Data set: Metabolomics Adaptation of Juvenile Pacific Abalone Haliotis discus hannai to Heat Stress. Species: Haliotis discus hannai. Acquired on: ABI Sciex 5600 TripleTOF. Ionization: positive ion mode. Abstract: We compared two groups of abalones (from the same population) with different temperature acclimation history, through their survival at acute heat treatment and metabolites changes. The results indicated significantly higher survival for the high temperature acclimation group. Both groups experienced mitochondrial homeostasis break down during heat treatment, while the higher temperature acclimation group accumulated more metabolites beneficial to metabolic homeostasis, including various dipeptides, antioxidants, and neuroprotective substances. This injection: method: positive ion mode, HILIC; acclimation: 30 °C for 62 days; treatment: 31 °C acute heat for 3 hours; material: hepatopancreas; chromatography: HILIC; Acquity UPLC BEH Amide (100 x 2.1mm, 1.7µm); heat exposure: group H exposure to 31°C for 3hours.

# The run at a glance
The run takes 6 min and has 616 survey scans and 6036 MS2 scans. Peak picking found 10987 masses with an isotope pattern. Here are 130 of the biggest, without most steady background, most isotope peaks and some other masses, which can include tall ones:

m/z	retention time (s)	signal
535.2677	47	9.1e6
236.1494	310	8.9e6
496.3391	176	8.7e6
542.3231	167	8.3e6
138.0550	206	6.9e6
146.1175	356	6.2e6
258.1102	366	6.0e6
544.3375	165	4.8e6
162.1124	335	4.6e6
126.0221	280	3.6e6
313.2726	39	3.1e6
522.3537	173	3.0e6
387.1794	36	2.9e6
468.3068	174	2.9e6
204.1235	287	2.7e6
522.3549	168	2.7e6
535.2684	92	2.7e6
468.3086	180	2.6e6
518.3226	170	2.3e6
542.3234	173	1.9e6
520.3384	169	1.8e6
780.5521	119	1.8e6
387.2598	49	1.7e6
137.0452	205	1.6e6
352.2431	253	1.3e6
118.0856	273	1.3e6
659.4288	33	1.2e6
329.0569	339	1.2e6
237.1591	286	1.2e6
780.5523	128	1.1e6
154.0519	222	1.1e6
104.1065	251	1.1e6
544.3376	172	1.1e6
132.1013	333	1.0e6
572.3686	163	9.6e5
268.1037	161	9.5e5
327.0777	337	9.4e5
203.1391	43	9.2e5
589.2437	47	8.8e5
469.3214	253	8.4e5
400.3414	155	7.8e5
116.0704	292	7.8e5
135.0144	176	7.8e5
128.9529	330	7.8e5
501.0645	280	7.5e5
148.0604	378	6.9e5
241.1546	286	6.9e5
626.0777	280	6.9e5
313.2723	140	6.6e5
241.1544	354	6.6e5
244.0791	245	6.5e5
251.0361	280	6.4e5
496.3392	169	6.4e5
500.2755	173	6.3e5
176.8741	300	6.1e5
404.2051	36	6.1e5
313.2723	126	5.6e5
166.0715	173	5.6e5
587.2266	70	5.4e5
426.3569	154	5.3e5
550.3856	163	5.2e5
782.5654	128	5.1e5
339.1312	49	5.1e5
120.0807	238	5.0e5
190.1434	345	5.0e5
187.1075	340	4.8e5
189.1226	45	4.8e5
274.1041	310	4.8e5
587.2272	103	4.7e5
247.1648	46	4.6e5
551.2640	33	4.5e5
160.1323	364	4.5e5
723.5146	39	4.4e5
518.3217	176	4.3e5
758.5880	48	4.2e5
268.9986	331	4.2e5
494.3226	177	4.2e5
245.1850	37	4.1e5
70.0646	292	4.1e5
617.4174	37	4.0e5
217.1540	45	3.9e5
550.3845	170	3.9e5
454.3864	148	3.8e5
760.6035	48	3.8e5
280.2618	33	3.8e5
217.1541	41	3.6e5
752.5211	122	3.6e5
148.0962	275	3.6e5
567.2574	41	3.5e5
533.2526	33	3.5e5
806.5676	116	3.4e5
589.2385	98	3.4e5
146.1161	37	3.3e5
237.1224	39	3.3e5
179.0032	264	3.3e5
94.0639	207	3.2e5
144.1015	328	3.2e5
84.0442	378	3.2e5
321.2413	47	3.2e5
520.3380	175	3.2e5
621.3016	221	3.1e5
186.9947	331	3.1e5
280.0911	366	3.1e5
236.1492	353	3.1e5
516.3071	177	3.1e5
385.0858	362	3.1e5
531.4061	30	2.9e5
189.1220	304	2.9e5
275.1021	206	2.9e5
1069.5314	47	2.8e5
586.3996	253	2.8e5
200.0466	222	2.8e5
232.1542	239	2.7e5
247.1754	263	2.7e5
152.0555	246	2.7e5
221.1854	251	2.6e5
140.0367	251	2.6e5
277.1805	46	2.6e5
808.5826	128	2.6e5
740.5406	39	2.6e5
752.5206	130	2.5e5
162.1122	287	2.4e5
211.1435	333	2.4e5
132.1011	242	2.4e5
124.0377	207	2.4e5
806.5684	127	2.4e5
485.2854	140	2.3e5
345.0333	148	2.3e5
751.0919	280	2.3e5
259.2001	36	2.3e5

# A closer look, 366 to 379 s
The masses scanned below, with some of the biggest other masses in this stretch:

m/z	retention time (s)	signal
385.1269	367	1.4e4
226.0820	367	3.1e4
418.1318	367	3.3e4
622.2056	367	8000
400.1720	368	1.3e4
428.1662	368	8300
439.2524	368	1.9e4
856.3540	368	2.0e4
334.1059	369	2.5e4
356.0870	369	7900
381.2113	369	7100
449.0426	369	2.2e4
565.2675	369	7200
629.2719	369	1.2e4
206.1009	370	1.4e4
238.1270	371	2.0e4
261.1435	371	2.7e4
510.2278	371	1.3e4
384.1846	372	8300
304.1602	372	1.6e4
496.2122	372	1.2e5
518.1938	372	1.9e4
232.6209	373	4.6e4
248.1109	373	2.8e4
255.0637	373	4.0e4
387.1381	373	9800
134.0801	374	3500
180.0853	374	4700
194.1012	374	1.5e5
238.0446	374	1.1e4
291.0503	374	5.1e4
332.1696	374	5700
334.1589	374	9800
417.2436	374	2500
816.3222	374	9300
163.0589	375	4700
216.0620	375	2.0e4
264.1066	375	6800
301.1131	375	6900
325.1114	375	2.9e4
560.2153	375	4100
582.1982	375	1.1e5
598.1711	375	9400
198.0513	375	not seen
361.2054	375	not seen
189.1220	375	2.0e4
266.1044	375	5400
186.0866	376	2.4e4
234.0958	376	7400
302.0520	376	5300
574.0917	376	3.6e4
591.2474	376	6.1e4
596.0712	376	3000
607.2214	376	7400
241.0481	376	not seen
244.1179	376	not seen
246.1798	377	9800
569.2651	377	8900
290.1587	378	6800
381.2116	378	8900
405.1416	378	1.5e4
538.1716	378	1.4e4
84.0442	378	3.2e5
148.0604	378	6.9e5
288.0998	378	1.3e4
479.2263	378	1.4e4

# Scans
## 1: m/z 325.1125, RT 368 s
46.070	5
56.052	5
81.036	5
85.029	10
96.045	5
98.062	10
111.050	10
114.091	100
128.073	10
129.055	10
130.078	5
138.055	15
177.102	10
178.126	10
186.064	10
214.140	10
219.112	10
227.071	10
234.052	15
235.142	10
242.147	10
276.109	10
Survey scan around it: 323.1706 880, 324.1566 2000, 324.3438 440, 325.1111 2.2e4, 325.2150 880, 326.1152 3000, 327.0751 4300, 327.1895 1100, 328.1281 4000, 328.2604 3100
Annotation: Mass differences fit C3H9NO2 to 234.052. By mass alone: 98.062 C5H8NO+. Formula: undetermined. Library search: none.

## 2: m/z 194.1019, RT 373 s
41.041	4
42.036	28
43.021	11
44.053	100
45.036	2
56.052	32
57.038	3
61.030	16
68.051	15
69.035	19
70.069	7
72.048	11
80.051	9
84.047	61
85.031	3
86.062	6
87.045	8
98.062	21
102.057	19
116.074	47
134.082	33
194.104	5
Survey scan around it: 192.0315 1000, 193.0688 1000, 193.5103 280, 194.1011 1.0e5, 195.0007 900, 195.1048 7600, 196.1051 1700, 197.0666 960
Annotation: Likely formula C7H15NO5 ([M+H]+, ion C7H16NO5+). Much of the strong signal is not assigned to this ion.

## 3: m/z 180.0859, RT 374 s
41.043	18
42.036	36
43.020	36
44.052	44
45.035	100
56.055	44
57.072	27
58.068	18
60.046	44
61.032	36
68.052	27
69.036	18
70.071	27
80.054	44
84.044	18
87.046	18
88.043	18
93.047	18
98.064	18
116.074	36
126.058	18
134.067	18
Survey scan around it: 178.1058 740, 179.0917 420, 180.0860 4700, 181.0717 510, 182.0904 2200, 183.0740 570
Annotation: The ion is C6H14NO5+. Much of the strong signal is not assigned to this ion.

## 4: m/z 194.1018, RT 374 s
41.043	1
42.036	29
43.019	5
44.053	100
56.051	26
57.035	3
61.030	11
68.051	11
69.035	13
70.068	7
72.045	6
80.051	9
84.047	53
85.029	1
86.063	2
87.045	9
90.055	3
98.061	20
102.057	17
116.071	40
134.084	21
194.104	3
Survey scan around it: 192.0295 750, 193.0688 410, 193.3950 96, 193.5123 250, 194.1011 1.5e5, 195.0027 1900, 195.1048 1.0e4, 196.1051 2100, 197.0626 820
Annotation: Likely formula C7H15NO5 ([M+H]+, ion C7H16NO5+). Much of the strong signal is not assigned to this ion.

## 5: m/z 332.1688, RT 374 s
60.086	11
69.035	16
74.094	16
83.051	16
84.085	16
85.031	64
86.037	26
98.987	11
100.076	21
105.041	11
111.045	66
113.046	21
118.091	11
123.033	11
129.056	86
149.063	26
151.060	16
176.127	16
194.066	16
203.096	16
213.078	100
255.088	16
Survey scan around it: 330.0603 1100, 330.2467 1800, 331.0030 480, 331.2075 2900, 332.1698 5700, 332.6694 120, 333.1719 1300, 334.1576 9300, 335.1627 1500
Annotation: Ion formula probably C15H26NO7+. Estimated probability 0.59.
Peaks: 69.035: C4H5O+ | 83.051: C5H7O+ | 100.076: C5H10NO+ | 111.045: C6H7O2+ | 129.056: C6H9O3+ | 151.060: C5H11O5+ (loss of C10H15NO2) | 194.066: C6H12NO6+ (loss of C9H14O) | 213.078: C10H13O5+ (loss of C5H13NO2) | 255.088: C12H15O6+

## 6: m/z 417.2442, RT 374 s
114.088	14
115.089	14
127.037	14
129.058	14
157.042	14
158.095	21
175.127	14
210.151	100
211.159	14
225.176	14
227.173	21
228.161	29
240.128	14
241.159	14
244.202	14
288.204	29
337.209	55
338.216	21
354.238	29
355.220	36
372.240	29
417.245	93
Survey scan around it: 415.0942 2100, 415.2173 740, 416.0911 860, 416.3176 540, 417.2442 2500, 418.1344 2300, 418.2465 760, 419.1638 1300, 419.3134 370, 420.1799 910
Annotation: Mass differences fit C5H7NO3 to 288.204. By mass alone: 115.089 C5H11N2O+. Formula: undetermined. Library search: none.

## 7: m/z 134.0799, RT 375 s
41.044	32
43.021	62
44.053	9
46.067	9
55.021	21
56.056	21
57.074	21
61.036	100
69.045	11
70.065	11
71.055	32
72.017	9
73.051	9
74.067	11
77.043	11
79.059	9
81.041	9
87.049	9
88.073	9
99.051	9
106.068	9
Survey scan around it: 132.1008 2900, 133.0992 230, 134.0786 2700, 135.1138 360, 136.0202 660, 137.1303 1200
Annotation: The ion is C5H12NO3+. This scan alone may not settle the call. Much of the strong signal is not assigned to this ion.

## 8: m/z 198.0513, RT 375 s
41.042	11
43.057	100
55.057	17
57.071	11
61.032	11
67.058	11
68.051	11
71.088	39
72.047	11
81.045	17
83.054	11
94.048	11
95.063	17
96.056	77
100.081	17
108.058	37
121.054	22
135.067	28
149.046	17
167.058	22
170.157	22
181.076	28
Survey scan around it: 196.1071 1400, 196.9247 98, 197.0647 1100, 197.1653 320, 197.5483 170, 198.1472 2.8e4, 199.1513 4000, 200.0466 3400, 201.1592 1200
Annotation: By mass alone: 68.051 C4H6N+. Formula: undetermined. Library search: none.

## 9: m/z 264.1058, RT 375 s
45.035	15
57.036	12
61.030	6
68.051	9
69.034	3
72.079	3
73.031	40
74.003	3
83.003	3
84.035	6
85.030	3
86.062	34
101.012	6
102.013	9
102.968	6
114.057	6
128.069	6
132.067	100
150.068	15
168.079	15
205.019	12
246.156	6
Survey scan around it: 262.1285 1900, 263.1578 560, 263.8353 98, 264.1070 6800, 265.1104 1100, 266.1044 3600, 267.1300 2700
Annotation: Mass differences fit C5H8O4 to 132.067. By mass alone: 114.057 C5H8NO2+, 86.062 C4H8NO+, 68.051 C4H6N+, 45.035 C2H5O+. Formula: undetermined. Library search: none.

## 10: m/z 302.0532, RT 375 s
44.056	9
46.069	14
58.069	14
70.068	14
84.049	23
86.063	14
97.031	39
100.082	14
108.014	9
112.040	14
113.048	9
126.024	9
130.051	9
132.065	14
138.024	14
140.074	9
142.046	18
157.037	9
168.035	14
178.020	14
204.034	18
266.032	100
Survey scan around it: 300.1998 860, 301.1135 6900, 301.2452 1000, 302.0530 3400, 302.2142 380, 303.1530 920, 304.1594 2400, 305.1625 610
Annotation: Ion formula probably C8H16NO9S+.

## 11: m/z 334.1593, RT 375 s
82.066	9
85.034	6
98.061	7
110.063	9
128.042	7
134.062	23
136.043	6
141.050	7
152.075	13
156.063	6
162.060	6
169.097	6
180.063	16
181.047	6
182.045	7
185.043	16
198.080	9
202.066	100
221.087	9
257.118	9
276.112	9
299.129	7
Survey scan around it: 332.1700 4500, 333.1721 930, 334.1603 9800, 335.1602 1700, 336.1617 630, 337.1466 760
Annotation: Tentative formulas, best first: C14H28N3O2S2+ 0.19. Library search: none.

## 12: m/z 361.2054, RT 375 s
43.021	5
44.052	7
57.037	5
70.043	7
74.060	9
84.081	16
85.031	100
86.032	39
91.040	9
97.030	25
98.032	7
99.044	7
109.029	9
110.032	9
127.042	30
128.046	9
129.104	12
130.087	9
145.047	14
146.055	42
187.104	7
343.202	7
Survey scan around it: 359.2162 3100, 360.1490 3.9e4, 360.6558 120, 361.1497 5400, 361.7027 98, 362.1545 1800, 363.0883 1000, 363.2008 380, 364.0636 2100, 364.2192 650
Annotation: Ion formula probably C15H29N4O6+. This spectrum alone may not be enough to confirm it. Much of the strong signal is not assigned to this ion.

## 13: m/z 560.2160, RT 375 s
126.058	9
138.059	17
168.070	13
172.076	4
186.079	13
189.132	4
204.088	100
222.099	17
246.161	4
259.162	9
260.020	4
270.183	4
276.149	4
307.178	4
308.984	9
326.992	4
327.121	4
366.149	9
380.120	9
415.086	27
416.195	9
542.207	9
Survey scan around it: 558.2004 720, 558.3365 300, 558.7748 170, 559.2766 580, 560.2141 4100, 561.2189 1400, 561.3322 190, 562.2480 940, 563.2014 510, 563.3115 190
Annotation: Ion formula probably C21H38NO16+. Estimated probability 0.69. Class: Organooxygen compounds.
Possible structures for C21H37NO16 [M+H]+ (probability): COCC1OC(OCC2OC(O)C(O)C(O)C2O)C(OC2OC(CO)C(O)C(O)C2NC(C)=O)C(O)C1O 8% | COC1C(O)C(CO)OC(OCC2OC(O)C(O)C(O)C2O)C1OC1OC(CO)C(O)C(O)C1NC(C)=O 8% | COC1OC(COC2OC(CO)C(O)C(O)C2OC2OC(CO)C(O)C(O)C2NC(C)=O)C(O)C(O)C1O 7% | COC1C(COC2OC(CO)C(O)C(O)C2OC2OC(CO)C(O)C(O)C2NC(C)=O)OC(O)C(O)C1O 6% | COC1C(O)C(OC2C(CO)OC(O)C(O)C2O)OC(CO)C1OC1OC(CO)C(O)C(O)C1NC(C)=O 6% | something else 65%
Peaks: 172.076: C11H10NO+ | 186.079: C8H12NO4+ | 204.088: C8H14NO5+ | 222.099: C8H16NO6+ | 307.178: C14H27O7+ | 380.120: C14H22NO11+ (loss of C7H16O5) | 416.195: C19H30NO9+

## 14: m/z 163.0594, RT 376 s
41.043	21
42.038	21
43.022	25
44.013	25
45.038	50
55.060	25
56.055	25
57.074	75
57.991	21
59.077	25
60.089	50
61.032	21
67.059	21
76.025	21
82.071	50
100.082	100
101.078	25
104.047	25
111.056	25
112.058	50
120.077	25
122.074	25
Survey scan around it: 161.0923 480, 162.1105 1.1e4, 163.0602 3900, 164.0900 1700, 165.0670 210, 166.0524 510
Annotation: Ion formula probably C6H11O5+. This ion alone may not settle the call. Much of the strong signal is not assigned to this ion.

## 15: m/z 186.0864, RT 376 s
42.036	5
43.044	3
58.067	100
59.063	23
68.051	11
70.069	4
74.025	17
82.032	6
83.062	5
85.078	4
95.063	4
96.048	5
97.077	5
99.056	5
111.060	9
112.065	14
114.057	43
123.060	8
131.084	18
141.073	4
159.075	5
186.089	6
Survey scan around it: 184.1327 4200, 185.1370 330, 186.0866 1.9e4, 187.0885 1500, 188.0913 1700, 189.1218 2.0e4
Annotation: Ion formula probably C7H12N3O3+. Estimated probability 0.78.
Peaks: 58.067: C3H8N+ (loss of C4H4N2O3) | 68.051: C4H6N+ (loss of C3H6N2O3) | 74.025: C2H4NO2+ (loss of C5H8N2O) | 83.062: C4H7N2+ (loss of C3H5NO3) | 97.077: C5H9N2+ (loss of C2H3NO3) | 99.056: C4H7N2O+ (loss of C3H5NO2) | 114.057: C5H8NO2+ (loss of C2H4N2O) | 131.084: C5H11N2O2+ (loss of C2HNO) | 186.089: C7H12N3O3+ precursor

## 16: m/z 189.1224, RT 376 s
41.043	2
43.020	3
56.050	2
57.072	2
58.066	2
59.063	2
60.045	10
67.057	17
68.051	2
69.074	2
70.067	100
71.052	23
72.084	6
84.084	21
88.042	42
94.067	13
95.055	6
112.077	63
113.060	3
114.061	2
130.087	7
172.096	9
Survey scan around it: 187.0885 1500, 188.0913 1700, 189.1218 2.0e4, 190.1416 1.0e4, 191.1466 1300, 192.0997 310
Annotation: The ion is C8H17N2O3+. Estimated probability 1.00. Class: Carboxylic acids and derivatives.
Peaks: 60.045: C2H6NO+ (loss of C6H11NO2) | 70.067: C4H8N+ (loss of C4H9NO3) | 94.067: C6H8N+ | 112.077: C6H10NO+ (loss of C2H7NO2) | 130.087: C6H12NO2+ (loss of C2H5NO)

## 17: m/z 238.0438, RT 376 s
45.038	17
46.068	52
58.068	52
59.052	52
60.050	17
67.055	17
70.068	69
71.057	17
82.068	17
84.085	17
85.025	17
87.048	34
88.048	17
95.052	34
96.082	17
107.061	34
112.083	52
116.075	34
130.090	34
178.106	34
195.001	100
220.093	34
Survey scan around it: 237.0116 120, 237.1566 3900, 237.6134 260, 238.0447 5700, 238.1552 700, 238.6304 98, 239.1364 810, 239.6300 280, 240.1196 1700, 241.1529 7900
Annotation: Formula: undetermined. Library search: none.

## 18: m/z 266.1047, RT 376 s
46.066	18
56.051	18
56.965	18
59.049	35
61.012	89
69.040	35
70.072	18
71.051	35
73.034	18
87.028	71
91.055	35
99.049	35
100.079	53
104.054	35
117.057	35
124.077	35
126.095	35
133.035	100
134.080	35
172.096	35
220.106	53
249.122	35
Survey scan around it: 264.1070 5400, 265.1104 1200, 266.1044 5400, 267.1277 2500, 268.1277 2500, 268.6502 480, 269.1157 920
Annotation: Mass differences fit C6H10O5 to 104.054. By mass alone: 71.051 C4H7O+, 59.049 C3H7O+, 56.051 C3H6N+, 46.066 C2H8N+. Formula: undetermined. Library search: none.

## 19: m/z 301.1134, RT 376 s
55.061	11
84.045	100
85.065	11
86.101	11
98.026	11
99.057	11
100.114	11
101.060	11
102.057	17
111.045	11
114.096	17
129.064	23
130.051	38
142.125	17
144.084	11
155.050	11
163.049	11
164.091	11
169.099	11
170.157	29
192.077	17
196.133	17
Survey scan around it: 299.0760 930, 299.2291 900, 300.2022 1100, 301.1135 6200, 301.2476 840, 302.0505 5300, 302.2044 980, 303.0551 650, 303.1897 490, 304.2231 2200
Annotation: By mass alone: 102.057 C4H8NO2+, 100.114 C6H14N+, 99.057 C4H7N2O+, 84.045 C4H6NO+. Tentative formulas, best first: C11H17N4O6+ 0.27. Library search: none.

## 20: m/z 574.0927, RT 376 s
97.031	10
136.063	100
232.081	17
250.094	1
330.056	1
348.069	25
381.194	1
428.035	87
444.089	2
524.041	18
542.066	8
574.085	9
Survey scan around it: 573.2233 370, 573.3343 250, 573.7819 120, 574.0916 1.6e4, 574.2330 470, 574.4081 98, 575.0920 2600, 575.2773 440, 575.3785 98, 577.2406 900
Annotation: Likely formula C16H25N5O14P2 ([M+H]+, ion C16H26N5O14P2+). Estimated probability 0.97. Class: Purine nucleotides.
Possible structures for C16H25N5O14P2 [M+H]+ (probability): CC1OC(OP(=O)(O)OP(=O)(O)OCC2OC(n3cnc4c(N)ncnc43)C(O)C2O)C(O)C(O)C1O 27% | CC(OP(=O)(OCC1OC(n2cnc3c(N)ncnc32)C(O)C1O)OP(=O)(O)O)C(O)C(O)C(O)C=O 5% | something else 68%

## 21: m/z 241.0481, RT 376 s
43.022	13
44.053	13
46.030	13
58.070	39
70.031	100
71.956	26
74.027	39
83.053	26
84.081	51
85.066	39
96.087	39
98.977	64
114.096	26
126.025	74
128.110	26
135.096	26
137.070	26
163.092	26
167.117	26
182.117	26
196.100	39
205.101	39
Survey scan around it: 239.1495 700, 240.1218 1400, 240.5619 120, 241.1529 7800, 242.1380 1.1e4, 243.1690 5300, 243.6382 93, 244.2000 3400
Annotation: By mass alone: 84.081 C5H10N+. Formula: undetermined. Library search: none.

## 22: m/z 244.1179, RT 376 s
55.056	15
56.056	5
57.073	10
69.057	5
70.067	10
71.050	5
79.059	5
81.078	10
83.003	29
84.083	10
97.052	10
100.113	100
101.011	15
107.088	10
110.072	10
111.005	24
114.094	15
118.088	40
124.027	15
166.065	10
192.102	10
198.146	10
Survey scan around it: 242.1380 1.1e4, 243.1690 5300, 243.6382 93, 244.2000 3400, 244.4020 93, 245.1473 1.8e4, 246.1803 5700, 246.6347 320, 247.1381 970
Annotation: By mass alone: 118.088 C5H12NO2+, 107.088 C8H11+, 100.113 C6H14N+, 84.083 C5H10N+, 70.067 C4H8N+. Tentative formulas, best first: C11H18NO5+ 0.40. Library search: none.

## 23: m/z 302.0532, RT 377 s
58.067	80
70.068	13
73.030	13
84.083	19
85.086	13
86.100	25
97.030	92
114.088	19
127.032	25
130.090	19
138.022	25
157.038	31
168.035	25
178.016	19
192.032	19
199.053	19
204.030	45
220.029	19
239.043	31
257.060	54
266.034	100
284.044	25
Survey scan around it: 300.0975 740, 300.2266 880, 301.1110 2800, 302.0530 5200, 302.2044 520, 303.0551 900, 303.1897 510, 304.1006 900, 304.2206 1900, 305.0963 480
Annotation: Mass differences fit H2O to 284.044, 2 H2O to 266.034. By mass alone: 84.083 C5H10N+, 73.030 C3H5O2+, 58.067 C3H8N+. Tentative formulas, best first: C10H13N3O6P+ 0.48. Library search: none.

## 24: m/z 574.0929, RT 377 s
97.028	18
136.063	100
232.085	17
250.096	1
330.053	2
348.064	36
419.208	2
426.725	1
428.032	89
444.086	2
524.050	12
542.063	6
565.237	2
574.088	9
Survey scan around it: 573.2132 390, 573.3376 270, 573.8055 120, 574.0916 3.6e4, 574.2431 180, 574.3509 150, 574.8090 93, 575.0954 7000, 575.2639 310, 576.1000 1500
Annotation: Likely formula C16H25N5O14P2 ([M+H]+, ion C16H26N5O14P2+). Estimated probability 0.94. Class: Purine nucleotides.
Possible structures for C16H25N5O14P2 [M+H]+ (probability): CC1OC(OP(=O)(O)OP(=O)(O)OCC2OC(n3cnc4c(N)ncnc43)C(O)C2O)C(O)C(O)C1O 17% | CC(OP(=O)(OCC1OC(n2cnc3c(N)ncnc32)C(O)C1O)OP(=O)(O)O)C(O)C(O)C(O)C=O 4% | something else 79%
Peaks: 97.028: C5H5O2+

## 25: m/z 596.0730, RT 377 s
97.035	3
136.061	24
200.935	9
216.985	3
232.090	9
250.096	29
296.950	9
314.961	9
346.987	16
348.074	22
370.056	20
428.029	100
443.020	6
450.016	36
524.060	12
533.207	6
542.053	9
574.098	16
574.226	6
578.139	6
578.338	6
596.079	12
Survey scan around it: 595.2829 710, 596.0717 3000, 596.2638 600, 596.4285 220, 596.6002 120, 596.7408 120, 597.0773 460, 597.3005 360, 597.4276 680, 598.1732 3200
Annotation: Elutes with scan 20, and together they fit one molecule, C16H25N5O14P2, as [M+H]+ there and [M+Na]+ here. Tentatively COC1OC(COP(=O)(O)OP(=O)(O)OCC2OC(n3cnc4c(N)ncnc43)C(O)C2O)C(O)C1O or a related isomer (C16H25N5O14P2, [M+Na]+). Estimated probability 0.52. Class: Purine nucleotides. This ion alone may not settle the call.

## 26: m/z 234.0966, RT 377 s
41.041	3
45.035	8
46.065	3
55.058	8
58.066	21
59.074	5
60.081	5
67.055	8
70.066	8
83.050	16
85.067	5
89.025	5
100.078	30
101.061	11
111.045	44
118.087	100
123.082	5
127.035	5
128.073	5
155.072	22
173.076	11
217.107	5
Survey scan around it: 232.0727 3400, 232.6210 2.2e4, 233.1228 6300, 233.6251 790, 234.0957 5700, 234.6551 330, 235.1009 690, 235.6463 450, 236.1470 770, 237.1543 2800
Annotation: Mass differences fit C6H8O6 to 58.066. Tentative formulas, best first: C9H16NO6+ 0.82. If right, neutral C9H15NO6, [M+H]+. Under C9H16NO6+: assigned ions: 155.072 C8H11O3+, 123.082 C8H11O+, 118.087 C5H12NO2+, 111.045 C6H7O2+, 101.061 C5H9O2+, 100.078 C5H10NO+, 89.025 C3H5O3+, 83.050 C5H7O+, 70.066 C4H8N+, 67.055 C5H7+, 60.081 C3H10N+, 58.066 C3H8N+, 45.035 C2H5O+. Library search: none.

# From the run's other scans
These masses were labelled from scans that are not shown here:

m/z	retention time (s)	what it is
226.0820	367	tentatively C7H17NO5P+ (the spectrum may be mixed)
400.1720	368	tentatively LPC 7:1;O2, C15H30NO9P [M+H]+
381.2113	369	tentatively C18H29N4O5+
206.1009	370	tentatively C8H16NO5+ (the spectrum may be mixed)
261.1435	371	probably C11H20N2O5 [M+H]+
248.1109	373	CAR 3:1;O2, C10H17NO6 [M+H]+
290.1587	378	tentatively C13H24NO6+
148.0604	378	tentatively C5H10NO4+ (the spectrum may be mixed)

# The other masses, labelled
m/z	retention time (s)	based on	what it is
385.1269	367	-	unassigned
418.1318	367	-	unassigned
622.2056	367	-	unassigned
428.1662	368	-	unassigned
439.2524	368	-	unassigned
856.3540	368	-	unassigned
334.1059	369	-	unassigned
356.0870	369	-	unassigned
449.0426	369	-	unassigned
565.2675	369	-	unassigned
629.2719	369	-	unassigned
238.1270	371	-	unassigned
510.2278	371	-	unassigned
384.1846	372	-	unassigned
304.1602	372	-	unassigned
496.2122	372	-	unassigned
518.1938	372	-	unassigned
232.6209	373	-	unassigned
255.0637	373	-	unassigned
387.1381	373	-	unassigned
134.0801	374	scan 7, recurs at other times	probably C5H12NO3+ (the spectrum may be mixed) (perhaps background, or a peak's tail)
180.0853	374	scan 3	probably C6H14NO5+ (the spectrum may be mixed)
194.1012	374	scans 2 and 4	probably C7H15NO5 [M+H]+ (the spectrum may be mixed)
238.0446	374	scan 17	unassigned
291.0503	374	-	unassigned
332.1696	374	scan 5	tentatively C15H26NO7+
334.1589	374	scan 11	unassigned
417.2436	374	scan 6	unassigned
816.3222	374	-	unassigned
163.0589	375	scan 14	tentatively C6H11O5+ (the spectrum may be mixed)
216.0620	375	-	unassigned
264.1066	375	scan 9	unassigned
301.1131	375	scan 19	unassigned
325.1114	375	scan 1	unassigned
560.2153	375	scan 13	tentatively C21H38NO16+, which with 582.1982 and 598.1711 fits [M+H]+ of C21H37NO16
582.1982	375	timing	probably [M+Na]+ of the molecule that gives 560.2153 (tentatively C21H37NO16)
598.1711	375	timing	probably [M+K]+ of the molecule that gives 560.2153 (tentatively C21H37NO16)
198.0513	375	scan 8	unassigned
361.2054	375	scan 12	tentatively C15H29N4O6+ (the spectrum may be mixed) (not in the survey scan, so doubtful)
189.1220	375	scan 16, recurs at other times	C8H17N2O3+ (perhaps background, or a peak's tail)
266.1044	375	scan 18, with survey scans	probably an isotope peak of 264.1066
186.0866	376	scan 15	tentatively C7H12N3O3+
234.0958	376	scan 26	unassigned
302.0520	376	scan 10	tentatively C8H16NO9S+
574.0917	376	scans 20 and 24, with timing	probably [M+H]+ of the molecule that gives 596.0712 (C16H25N5O14P2)
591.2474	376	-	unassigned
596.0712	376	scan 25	tentatively COC1OC(COP(=O)(O)OP(=O)(O)OCC2OC(n3cnc4c(N)ncnc43)C(O)C2O)C(O)C1O or an isomer, C16H25N5O14P2 [M+Na]+
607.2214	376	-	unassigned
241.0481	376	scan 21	unassigned
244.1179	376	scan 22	unassigned
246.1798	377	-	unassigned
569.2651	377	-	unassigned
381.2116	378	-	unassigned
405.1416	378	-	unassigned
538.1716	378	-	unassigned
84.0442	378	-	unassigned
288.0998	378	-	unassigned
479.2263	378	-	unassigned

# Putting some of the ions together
- At 375 s, 3 masses probably come from one molecule, C21H37NO16: 560.2153 [M+H]+, 582.1982 [M+Na]+ and 598.1711 [M+K]+.
- At 376 s, 2 masses probably come from one molecule, tentatively COC1OC(COP(=O)(O)OP(=O)(O)OCC2OC(n3cnc4c(N)ncnc43)C(O)C2O)C(O)C1O or an isomer (C16H25N5O14P2): 596.0712 [M+Na]+ and 574.0917 [M+H]+.